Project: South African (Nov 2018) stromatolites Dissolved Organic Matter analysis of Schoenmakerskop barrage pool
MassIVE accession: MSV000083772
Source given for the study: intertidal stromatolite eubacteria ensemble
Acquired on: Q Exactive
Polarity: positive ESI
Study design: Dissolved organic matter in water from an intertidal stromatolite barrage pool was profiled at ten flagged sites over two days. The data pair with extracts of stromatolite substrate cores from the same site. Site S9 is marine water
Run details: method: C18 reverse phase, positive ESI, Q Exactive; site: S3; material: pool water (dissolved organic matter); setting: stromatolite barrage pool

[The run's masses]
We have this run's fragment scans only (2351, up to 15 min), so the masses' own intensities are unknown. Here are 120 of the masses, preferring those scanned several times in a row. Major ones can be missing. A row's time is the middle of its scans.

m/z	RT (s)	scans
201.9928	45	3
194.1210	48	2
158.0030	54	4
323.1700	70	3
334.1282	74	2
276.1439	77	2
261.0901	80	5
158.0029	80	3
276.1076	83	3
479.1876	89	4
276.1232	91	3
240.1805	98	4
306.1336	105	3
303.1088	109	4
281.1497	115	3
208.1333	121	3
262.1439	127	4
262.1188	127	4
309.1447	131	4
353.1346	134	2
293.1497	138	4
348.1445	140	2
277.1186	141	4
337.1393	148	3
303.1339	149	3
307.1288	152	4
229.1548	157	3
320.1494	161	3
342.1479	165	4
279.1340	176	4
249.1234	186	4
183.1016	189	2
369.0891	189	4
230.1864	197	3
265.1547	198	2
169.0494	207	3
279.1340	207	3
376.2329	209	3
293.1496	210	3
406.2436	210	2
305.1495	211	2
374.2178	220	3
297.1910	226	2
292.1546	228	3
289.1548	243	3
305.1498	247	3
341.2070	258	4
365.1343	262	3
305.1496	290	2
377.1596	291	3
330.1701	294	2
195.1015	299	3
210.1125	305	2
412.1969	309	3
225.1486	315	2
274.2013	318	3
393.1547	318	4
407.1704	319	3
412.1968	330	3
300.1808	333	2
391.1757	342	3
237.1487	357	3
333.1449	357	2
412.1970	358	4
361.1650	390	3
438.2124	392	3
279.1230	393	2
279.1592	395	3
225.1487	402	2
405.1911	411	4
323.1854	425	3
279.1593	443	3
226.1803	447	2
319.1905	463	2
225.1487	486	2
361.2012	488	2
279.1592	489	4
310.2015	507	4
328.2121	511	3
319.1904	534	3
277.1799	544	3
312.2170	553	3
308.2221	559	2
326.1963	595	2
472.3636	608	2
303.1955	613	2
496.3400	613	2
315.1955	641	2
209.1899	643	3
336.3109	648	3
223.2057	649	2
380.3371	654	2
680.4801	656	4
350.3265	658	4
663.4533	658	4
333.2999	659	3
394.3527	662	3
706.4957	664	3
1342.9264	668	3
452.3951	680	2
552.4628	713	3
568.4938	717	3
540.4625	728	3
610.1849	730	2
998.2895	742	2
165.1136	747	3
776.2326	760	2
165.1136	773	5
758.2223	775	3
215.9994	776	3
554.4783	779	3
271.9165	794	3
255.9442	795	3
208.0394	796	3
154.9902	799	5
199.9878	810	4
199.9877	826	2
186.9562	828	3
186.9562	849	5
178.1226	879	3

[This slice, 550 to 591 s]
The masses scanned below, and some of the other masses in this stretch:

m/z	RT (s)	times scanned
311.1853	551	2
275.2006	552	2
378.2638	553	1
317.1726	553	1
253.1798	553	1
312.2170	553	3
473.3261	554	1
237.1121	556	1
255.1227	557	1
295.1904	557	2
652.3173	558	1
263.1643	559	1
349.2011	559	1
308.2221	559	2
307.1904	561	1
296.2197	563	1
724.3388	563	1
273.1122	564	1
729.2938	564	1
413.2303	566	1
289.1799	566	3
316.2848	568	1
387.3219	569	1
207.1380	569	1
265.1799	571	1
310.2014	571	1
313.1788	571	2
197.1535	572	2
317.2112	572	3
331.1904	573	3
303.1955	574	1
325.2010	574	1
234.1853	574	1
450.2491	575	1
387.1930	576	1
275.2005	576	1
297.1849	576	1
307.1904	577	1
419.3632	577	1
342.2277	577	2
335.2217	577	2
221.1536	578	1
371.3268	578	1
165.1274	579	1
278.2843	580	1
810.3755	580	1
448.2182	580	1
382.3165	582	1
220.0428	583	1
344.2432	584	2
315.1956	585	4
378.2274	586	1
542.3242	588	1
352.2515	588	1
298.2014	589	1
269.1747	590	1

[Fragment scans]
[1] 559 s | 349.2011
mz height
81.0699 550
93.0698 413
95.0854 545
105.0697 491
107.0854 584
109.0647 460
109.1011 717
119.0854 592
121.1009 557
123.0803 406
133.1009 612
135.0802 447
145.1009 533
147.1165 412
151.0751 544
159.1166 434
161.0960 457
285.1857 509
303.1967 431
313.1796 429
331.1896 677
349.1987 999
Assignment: C20H29O5+; most likely C20H28O5 as [M+H]+. No structure assigned.
Peaks: 81.0699 C6H9+ | 93.0698 C7H9+ | 95.0854 C7H11+ | 105.0697 C8H9+ | 107.0854 C8H11+ | 109.0647 C7H9O+ | 109.1011 C8H13+ | 119.0854 C9H11+ | 135.0802 C9H11O+ | 145.1009 C11H13+ | 147.1165 C11H15+ | 151.0751 C9H11O2+ | 159.1166 C12H15+ | 161.0960 C11H13O+ | 285.1857 C19H25O2+ loss of CH2O2 + H2O | 313.1796 C20H25O3+ loss of 2 H2O | 331.1896 C20H27O4+ loss of H2O | 349.1987 C20H29O5+ precursor

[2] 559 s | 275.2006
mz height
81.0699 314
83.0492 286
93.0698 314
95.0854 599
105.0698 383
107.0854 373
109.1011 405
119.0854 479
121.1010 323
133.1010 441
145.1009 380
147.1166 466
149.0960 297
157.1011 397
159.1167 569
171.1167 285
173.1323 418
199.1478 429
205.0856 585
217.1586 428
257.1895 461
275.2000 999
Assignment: Composition C18H27O2+; not identified further.
Peaks: 81.0699 C6H9+ | 83.0492 C5H7O+ | 93.0698 C7H9+ | 95.0854 C7H11+ | 105.0698 C8H9+ | 107.0854 C8H11+ | 109.1011 C8H13+ | 119.0854 C9H11+ | 145.1009 C11H13+ | 147.1166 C11H15+ | 149.0960 C10H13O+ | 157.1011 C12H13+ | 159.1167 C12H15+ | 171.1167 C13H15+ | 173.1323 C13H17+ | 199.1478 C15H19+ loss of C3H8O2 | 217.1586 C15H21O+ loss of C3H6O | 257.1895 C18H25O+ loss of H2O | 275.2000 C18H27O2+ precursor

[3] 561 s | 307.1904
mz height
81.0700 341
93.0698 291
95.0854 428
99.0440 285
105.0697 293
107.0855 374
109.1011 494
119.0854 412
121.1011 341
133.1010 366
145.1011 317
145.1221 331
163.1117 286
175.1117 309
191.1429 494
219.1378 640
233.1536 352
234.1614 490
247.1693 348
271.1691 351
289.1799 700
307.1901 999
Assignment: Composition C18H27O4+; not identified further.
Peaks: 81.0700 C6H9+ | 93.0698 C7H9+ | 95.0854 C7H11+ | 99.0440 C5H7O2+ | 105.0697 C8H9+ | 107.0855 C8H11+ | 109.1011 C8H13+ | 119.0854 C9H11+ | 145.1011 C11H13+ | 145.1221 C8H17O2+ | 163.1117 C11H15O+ | 175.1117 C12H15O+ | 191.1429 C13H19O+ | 219.1378 C14H19O2+ loss of C4H8O2 | 233.1536 C15H21O2+ loss of C3H6O2 | 234.1614 C15H22O2+• | 247.1693 C16H23O2+ loss of C2H4O2 | 271.1691 C18H23O2+ loss of 2 H2O | 289.1799 C18H25O3+ loss of H2O | 307.1901 C18H27O4+ precursor

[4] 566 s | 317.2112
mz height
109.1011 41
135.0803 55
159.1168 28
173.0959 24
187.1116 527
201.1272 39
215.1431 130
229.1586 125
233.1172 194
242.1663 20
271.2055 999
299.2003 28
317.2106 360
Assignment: Composition C20H29O3+; not identified further.
Peaks: 109.1011 C8H13+ | 135.0803 C9H11O+ | 187.1116 C13H15O+ | 215.1431 C15H19O+ | 229.1586 C16H21O+ loss of C4H8O2 | 233.1172 C14H17O3+ loss of C6H12 | 271.2055 C19H27O+ loss of CH2O2 | 317.2106 C20H29O3+ precursor

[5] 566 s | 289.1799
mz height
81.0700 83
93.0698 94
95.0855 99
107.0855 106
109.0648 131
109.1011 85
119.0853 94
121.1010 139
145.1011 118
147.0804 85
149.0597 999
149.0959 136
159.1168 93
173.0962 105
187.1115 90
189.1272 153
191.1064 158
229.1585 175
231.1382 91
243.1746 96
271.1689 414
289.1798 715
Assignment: Composition C18H25O3+; not identified further.
Peaks: 81.0700 C6H9+ | 93.0698 C7H9+ | 95.0855 C7H11+ | 107.0855 C8H11+ | 109.0648 C7H9O+ | 109.1011 C8H13+ | 119.0853 C9H11+ | 145.1011 C11H13+ | 147.0804 C10H11O+ | 149.0597 C9H9O2+ | 149.0959 C10H13O+ | 159.1168 C12H15+ | 173.0962 C12H13O+ | 187.1115 C13H15O+ | 189.1272 C13H17O+ | 191.1064 C12H15O2+ loss of C6H10O | 229.1585 C16H21O+ loss of C2H4O2 | 231.1382 C15H19O2+ loss of C3H6O | 243.1746 C17H23O+ loss of CH2O2 | 271.1689 C18H23O2+ loss of H2O | 289.1798 C18H25O3+ precursor

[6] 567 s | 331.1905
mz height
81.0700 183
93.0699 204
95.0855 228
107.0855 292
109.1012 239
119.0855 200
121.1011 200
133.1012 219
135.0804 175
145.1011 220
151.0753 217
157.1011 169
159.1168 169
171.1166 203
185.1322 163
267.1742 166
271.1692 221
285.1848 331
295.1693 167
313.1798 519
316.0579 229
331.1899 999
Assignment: Composition C20H27O4+; not identified further.
Peaks: 81.0700 C6H9+ | 93.0699 C7H9+ | 95.0855 C7H11+ | 107.0855 C8H11+ | 109.1012 C8H13+ | 119.0855 C9H11+ | 135.0804 C9H11O+ | 145.1011 C11H13+ | 151.0753 C9H11O2+ | 157.1011 C12H13+ | 159.1168 C12H15+ | 171.1166 C13H15+ | 185.1322 C14H17+ | 267.1742 C19H23O+ loss of CH2O2 + H2O | 271.1692 C18H23O2+ loss of C2H4O2 | 285.1848 C19H25O2+ loss of CH2O2 | 295.1693 C20H23O2+ loss of 2 H2O | 313.1798 C20H25O3+ loss of H2O | 331.1899 C20H27O4+ precursor

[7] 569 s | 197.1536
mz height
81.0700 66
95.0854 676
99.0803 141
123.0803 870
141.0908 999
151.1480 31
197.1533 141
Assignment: Composition C12H21O2+; not identified further.
Peaks: 81.0700 C6H9+ | 95.0854 C7H11+ | 99.0803 C6H11O+ loss of C6H10O | 141.0908 C8H13O2+ loss of C4H8 | 197.1533 C12H21O2+ precursor

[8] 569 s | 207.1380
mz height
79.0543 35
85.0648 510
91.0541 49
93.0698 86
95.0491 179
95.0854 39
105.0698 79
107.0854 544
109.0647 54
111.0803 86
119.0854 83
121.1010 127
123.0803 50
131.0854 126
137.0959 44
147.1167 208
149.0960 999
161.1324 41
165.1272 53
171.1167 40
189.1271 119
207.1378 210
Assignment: Composition C13H19O2+; not identified further.
Peaks: 85.0648 C5H9O+ | 91.0541 C7H7+ | 93.0698 C7H9+ | 95.0491 C6H7O+ | 105.0698 C8H9+ | 107.0854 C8H11+ | 109.0647 C7H9O+ loss of C6H10O | 111.0803 C7H11O+ loss of C6H8O | 119.0854 C9H11+ loss of C4H8O2 | 131.0854 C10H11+ loss of C3H8O2 | 137.0959 C9H13O+ loss of C4H6O | 147.1167 C11H15+ loss of C2H4O2 | 149.0960 C10H13O+ loss of C3H6O | 161.1324 C12H17+ loss of CH2O2 | 165.1272 C11H17O+ loss of C2H2O | 189.1271 C13H17O+ loss of H2O | 207.1378 C13H19O2+ precursor

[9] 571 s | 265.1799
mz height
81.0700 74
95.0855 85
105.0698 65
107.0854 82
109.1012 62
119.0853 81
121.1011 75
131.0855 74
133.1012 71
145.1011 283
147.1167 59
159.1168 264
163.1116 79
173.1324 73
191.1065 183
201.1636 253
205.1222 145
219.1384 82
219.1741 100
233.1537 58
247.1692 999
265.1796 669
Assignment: Composition C16H25O3+; not identified further.
Peaks: 81.0700 C6H9+ | 95.0855 C7H11+ | 105.0698 C8H9+ | 107.0854 C8H11+ | 109.1012 C8H13+ | 119.0853 C9H11+ | 131.0855 C10H11+ | 145.1011 C11H13+ | 147.1167 C11H15+ | 159.1168 C12H15+ | 163.1116 C11H15O+ | 173.1324 C13H17+ loss of C3H8O3 | 191.1065 C12H15O2+ loss of C4H10O | 201.1636 C15H21+ loss of CH2O2 + H2O | 205.1222 C13H17O2+ loss of C3H8O | 219.1384 C14H19O2+ loss of C2H6O | 219.1741 C15H23O+ loss of CH2O2 | 233.1537 C15H21O2+ loss of CH4O | 247.1692 C16H23O2+ loss of H2O | 265.1796 C16H25O3+ precursor

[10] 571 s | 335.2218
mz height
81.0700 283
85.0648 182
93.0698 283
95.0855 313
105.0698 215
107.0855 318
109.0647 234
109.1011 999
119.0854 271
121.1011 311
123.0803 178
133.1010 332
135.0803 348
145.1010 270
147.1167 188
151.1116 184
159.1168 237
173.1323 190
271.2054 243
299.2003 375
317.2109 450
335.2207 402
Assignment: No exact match. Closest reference: a known compound, CC1CCC2(CO)C(C(=O)O)=CCCC2C1(C)CCC(CO)CCO ([M+H-2H2O]+ 319.2268), shifted by +15.9949 (+O). That gives C20H31O4+. The scaffold is a hypothesis.
Peaks: 81.0700 C6H9+ | 85.0648 C5H9O+ | 93.0698 C7H9+ | 95.0855 C7H11+ | 105.0698 C8H9+ | 107.0855 C8H11+ | 109.0647 C7H9O+ | 109.1011 C8H13+ | 119.0854 C9H11+ | 135.0803 C9H11O+ | 145.1010 C11H13+ | 147.1167 C11H15+ | 151.1116 C10H15O+ | 159.1168 C12H15+ | 173.1323 C13H17+ | 271.2054 C19H27O+ loss of CH2O2 + H2O | 299.2003 C20H27O2+ loss of 2 H2O | 317.2109 C20H29O3+ loss of H2O | 335.2207 C20H31O4+ precursor

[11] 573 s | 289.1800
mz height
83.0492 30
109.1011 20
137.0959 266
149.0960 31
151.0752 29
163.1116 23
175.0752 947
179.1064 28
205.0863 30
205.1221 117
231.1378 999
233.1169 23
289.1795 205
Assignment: Composition C18H25O3+; not identified further.
Peaks: 137.0959 C9H13O+ | 175.0752 C11H11O2+ | 205.1221 C13H17O2+ loss of C5H8O | 231.1378 C15H19O2+ loss of C3H6O | 289.1795 C18H25O3+ precursor

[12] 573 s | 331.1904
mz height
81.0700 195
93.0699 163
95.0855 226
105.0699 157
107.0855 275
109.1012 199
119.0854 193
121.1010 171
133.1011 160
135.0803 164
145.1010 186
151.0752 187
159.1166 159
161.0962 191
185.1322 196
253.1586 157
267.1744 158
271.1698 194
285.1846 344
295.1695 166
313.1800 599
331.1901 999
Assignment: Composition C20H27O4+; not identified further.
Peaks: 81.0700 C6H9+ | 93.0699 C7H9+ | 95.0855 C7H11+ | 105.0699 C8H9+ | 107.0855 C8H11+ | 109.1012 C8H13+ | 119.0854 C9H11+ | 135.0803 C9H11O+ | 145.1010 C11H13+ | 151.0752 C9H11O2+ | 159.1166 C12H15+ | 161.0962 C11H13O+ | 185.1322 C14H17+ | 253.1586 C18H21O+ loss of C2H6O3 | 267.1744 C19H23O+ loss of CH2O2 + H2O | 271.1698 C18H23O2+ loss of C2H4O2 | 285.1846 C19H25O2+ loss of CH2O2 | 295.1695 C20H23O2+ loss of 2 H2O | 313.1800 C20H25O3+ loss of H2O | 331.1901 C20H27O4+ precursor

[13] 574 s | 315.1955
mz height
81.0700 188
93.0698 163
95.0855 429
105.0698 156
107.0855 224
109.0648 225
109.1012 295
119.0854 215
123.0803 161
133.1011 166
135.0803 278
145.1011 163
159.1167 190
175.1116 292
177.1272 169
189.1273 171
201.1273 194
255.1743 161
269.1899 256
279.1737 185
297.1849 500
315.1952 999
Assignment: Composition C20H27O3+; not identified further.
Peaks: 81.0700 C6H9+ | 93.0698 C7H9+ | 95.0855 C7H11+ | 105.0698 C8H9+ | 107.0855 C8H11+ | 109.0648 C7H9O+ | 109.1012 C8H13+ | 119.0854 C9H11+ | 135.0803 C9H11O+ | 145.1011 C11H13+ | 159.1167 C12H15+ | 175.1116 C12H15O+ | 177.1272 C12H17O+ | 189.1273 C13H17O+ | 201.1273 C14H17O+ | 255.1743 C18H23O+ loss of C2H4O2 | 269.1899 C19H25O+ loss of CH2O2 | 279.1737 C20H23O+ loss of 2 H2O | 297.1849 C20H25O2+ loss of H2O | 315.1952 C20H27O3+ precursor

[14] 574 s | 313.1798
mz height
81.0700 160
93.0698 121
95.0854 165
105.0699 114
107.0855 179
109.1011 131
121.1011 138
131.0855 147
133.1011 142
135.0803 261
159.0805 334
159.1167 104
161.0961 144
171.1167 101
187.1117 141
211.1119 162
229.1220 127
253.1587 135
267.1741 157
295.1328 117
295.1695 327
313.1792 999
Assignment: Composition C20H25O3+; not identified further.
Peaks: 81.0700 C6H9+ | 93.0698 C7H9+ | 95.0854 C7H11+ | 105.0699 C8H9+ | 107.0855 C8H11+ | 109.1011 C8H13+ | 131.0855 C10H11+ | 135.0803 C9H11O+ | 159.0805 C11H11O+ | 159.1167 C12H15+ | 161.0961 C11H13O+ | 171.1167 C13H15+ | 187.1117 C13H15O+ | 211.1119 C15H15O+ | 229.1220 C15H17O2+ loss of C5H8O | 253.1587 C18H21O+ loss of C2H4O2 | 267.1741 C19H23O+ loss of CH2O2 | 295.1695 C20H23O2+ loss of H2O | 313.1792 C20H25O3+ precursor

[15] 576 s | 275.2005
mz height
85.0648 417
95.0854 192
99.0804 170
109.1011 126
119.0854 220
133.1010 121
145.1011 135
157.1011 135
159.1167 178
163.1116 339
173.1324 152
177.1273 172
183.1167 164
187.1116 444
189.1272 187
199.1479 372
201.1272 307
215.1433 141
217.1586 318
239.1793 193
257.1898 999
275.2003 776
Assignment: Composition C18H27O2+; not identified further.
Peaks: 85.0648 C5H9O+ | 95.0854 C7H11+ | 99.0804 C6H11O+ | 109.1011 C8H13+ | 119.0854 C9H11+ | 145.1011 C11H13+ | 157.1011 C12H13+ | 159.1167 C12H15+ | 163.1116 C11H15O+ | 173.1324 C13H17+ | 177.1273 C12H17O+ loss of C6H10O | 187.1116 C13H15O+ loss of C5H12O | 189.1272 C13H17O+ loss of C5H10O | 199.1479 C15H19+ loss of C3H8O2 | 201.1272 C14H17O+ loss of C4H10O | 215.1433 C15H19O+ loss of C3H8O | 217.1586 C15H21O+ loss of C3H6O | 239.1793 C18H23+ loss of 2 H2O | 257.1898 C18H25O+ loss of H2O | 275.2003 C18H27O2+ precursor

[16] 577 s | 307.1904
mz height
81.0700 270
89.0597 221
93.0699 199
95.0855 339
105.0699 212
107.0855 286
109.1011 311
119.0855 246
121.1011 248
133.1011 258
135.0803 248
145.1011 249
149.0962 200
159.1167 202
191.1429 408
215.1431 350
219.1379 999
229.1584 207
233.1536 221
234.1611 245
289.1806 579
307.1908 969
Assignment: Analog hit: Eremofortin B | C=C(C)C1CC2(C)C(=CC1=O)C1OC1C(O)C2C | [M+H]+ | delta +58.0419 | +C3H6O. Formula C18H26O4, [M+H]+. The scaffold is a hypothesis.
Peaks: 81.0700 C6H9+ | 93.0699 C7H9+ | 95.0855 C7H11+ | 105.0699 C8H9+ | 107.0855 C8H11+ | 119.0855 C9H11+ | 135.0803 C9H11O+ | 145.1011 C11H13+ | 149.0962 C10H13O+ | 159.1167 C12H15+ | 191.1429 C13H19O+ | 215.1431 C15H19O+ loss of C3H8O3 | 219.1379 C14H19O2+ loss of C4H8O2 | 233.1536 C15H21O2+ loss of C3H6O2 | 307.1908 C18H27O4+ precursor

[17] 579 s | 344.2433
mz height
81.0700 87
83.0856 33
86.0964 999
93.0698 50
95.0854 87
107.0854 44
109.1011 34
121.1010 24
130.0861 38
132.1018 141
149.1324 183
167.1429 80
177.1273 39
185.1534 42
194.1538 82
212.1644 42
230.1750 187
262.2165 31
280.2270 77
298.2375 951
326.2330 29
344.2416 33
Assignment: C18H34NO5+; most likely C18H33NO5 as [M+H]+. No structure assigned. Class: Carboxylic acids and derivatives.
Peaks: 81.0700 C6H9+ | 86.0964 C5H12N+ | 93.0698 C7H9+ | 95.0854 C7H11+ | 107.0854 C8H11+ | 132.1018 C6H14NO2+ | 149.1324 C11H17+ | 167.1429 C11H19O+ | 185.1534 C11H21O2+ | 194.1538 C12H20NO+ | 212.1644 C12H22NO2+ | 230.1750 C12H24NO3+ | 280.2270 C17H30NO2+ loss of CH2O2 + H2O | 298.2375 C17H32NO3+ loss of CH2O2 | 344.2416 C18H34NO5+ precursor

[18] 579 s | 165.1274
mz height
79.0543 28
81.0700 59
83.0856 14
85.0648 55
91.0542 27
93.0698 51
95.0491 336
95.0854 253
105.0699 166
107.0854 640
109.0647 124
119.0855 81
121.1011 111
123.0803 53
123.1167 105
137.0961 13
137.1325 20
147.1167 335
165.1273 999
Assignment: Composition C11H17O+; not identified further.
Peaks: 79.0543 C6H7+ loss of C5H10O | 81.0700 C6H9+ loss of C5H8O | 85.0648 C5H9O+ loss of C6H8 | 91.0542 C7H7+ loss of C4H10O | 93.0698 C7H9+ loss of C4H8O | 95.0491 C6H7O+ loss of C5H10 | 95.0854 C7H11+ loss of C4H6O | 105.0699 C8H9+ loss of C3H8O | 107.0854 C8H11+ loss of C3H6O | 109.0647 C7H9O+ loss of C4H8 | 119.0855 C9H11+ loss of C2H6O | 123.1167 C9H15+ loss of C2H2O | 147.1167 C11H15+ loss of H2O | 165.1273 C11H17O+ precursor

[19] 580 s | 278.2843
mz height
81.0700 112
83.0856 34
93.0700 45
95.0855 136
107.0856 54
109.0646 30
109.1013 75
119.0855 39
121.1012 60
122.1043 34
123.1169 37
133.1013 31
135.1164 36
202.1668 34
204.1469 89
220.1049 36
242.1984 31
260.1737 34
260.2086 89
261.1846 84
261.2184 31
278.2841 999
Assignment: C19H36N+; most likely C19H35N as [M+H]+. No structure assigned.

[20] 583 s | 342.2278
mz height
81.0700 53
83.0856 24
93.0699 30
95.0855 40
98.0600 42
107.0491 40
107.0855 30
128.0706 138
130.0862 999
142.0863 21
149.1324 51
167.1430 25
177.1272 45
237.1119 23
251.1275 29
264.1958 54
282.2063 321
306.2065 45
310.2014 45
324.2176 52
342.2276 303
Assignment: Composition C18H32NO5+; not identified further. Class: Carboxylic acids and derivatives.
Peaks: 81.0700 C6H9+ | 95.0855 C7H11+ | 98.0600 C5H8NO+ | 128.0706 C6H10NO2+ | 130.0862 C6H12NO2+ | 149.1324 C11H17+ | 177.1272 C12H17O+ | 264.1958 C16H26NO2+ loss of C2H6O3 | 282.2063 C16H28NO3+ loss of C2H4O2 | 306.2065 C18H28NO3+ loss of 2 H2O | 310.2014 C17H28NO4+ loss of CH4O | 324.2176 C18H30NO4+ loss of H2O | 342.2276 C18H32NO5+ precursor

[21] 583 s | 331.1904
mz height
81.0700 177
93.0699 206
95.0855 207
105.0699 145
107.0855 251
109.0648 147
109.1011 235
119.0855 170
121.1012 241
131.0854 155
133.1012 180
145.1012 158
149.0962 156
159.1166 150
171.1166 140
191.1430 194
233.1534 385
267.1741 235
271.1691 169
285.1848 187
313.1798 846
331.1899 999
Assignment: Composition C20H27O4+; not identified further.
Peaks: 81.0700 C6H9+ | 93.0699 C7H9+ | 95.0855 C7H11+ | 105.0699 C8H9+ | 107.0855 C8H11+ | 109.0648 C7H9O+ | 109.1011 C8H13+ | 119.0855 C9H11+ | 131.0854 C10H11+ | 145.1012 C11H13+ | 149.0962 C10H13O+ | 159.1166 C12H15+ | 171.1166 C13H15+ | 191.1430 C13H19O+ | 233.1534 C15H21O2+ loss of C5H6O2 | 267.1741 C19H23O+ loss of CH2O2 + H2O | 271.1691 C18H23O2+ loss of C2H4O2 | 285.1848 C19H25O2+ loss of CH2O2 | 313.1798 C20H25O3+ loss of H2O | 331.1899 C20H27O4+ precursor

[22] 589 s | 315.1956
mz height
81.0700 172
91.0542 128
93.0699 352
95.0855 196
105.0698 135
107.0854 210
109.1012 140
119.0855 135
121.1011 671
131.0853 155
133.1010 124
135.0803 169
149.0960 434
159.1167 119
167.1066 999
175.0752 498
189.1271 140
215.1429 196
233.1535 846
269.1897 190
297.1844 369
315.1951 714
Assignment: Composition C20H27O3+; not identified further.
Peaks: 81.0700 C6H9+ | 91.0542 C7H7+ | 93.0699 C7H9+ | 95.0855 C7H11+ | 105.0698 C8H9+ | 107.0854 C8H11+ | 109.1012 C8H13+ | 119.0855 C9H11+ | 131.0853 C10H11+ | 135.0803 C9H11O+ | 149.0960 C10H13O+ | 159.1167 C12H15+ | 167.1066 C10H15O2+ | 175.0752 C11H11O2+ | 189.1271 C13H17O+ | 215.1429 C15H19O+ | 233.1535 C15H21O2+ loss of C5H6O | 269.1897 C19H25O+ loss of CH2O2 | 297.1844 C20H25O2+ loss of H2O | 315.1951 C20H27O3+ precursor

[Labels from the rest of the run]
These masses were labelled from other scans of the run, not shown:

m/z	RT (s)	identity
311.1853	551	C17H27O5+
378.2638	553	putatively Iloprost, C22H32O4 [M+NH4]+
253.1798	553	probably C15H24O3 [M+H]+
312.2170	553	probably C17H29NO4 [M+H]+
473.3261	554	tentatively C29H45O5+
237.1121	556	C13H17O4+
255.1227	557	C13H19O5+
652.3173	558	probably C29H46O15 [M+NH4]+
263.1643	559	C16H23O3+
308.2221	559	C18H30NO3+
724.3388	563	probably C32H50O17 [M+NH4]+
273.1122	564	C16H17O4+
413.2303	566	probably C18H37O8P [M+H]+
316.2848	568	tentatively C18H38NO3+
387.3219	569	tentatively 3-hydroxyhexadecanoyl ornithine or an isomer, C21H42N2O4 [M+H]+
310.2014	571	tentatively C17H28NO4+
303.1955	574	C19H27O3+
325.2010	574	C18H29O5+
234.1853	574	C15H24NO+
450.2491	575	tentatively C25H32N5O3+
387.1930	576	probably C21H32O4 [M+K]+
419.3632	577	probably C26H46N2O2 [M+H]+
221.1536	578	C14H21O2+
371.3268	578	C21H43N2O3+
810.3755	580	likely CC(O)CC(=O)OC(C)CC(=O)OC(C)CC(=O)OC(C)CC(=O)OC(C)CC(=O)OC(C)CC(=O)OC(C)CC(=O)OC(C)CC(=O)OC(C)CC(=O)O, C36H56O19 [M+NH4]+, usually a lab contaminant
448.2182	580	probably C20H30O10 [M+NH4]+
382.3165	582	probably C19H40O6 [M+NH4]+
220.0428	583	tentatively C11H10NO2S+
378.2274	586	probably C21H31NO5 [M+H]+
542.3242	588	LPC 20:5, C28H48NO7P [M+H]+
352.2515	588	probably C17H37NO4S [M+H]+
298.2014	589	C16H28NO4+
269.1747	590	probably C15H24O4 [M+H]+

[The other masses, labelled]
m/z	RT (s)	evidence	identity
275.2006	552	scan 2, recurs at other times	C18H27O2+ (perhaps background, or a peak's tail)
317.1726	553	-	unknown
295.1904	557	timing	probably [M+H-NH3]+ of the molecule that gives 312.2170 (C17H29NO4)
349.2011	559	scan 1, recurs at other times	probably C20H28O5 [M+H]+ (perhaps background, or a peak's tail)
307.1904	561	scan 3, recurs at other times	C18H27O4+ (perhaps background, or a peak's tail)
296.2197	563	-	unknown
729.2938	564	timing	probably [M+Na]+ of the molecule that gives 724.3388 (C32H50O17)
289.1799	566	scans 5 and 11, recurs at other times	C18H25O3+ (perhaps background, or a peak's tail)
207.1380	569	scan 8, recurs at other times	C13H19O2+ (perhaps background, or a peak's tail)
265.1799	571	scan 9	C16H25O3+
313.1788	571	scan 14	C20H25O3+
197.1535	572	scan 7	C12H21O2+
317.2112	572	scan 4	C20H29O3+
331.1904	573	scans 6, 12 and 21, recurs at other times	C20H27O4+ (perhaps background, or a peak's tail)
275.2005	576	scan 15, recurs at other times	C18H27O2+ (perhaps background, or a peak's tail)
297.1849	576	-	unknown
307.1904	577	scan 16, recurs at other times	probably C18H26O4 [M+H]+ (perhaps background, or a peak's tail)
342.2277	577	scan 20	C18H32NO5+
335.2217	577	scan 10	C20H31O4+
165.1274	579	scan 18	C11H17O+
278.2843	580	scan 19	probably C19H35N [M+H]+
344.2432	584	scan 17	probably C18H33NO5 [M+H]+
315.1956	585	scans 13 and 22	C20H27O3+

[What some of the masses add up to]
- At 553 s, 2 masses probably come from one molecule, C17H29NO4: 312.2170 [M+H]+ and 295.1904 [M+H-NH3]+.
- At 563 s, 2 masses probably come from one molecule, C32H50O17: 724.3388 [M+NH4]+ and 729.2938 [M+Na]+.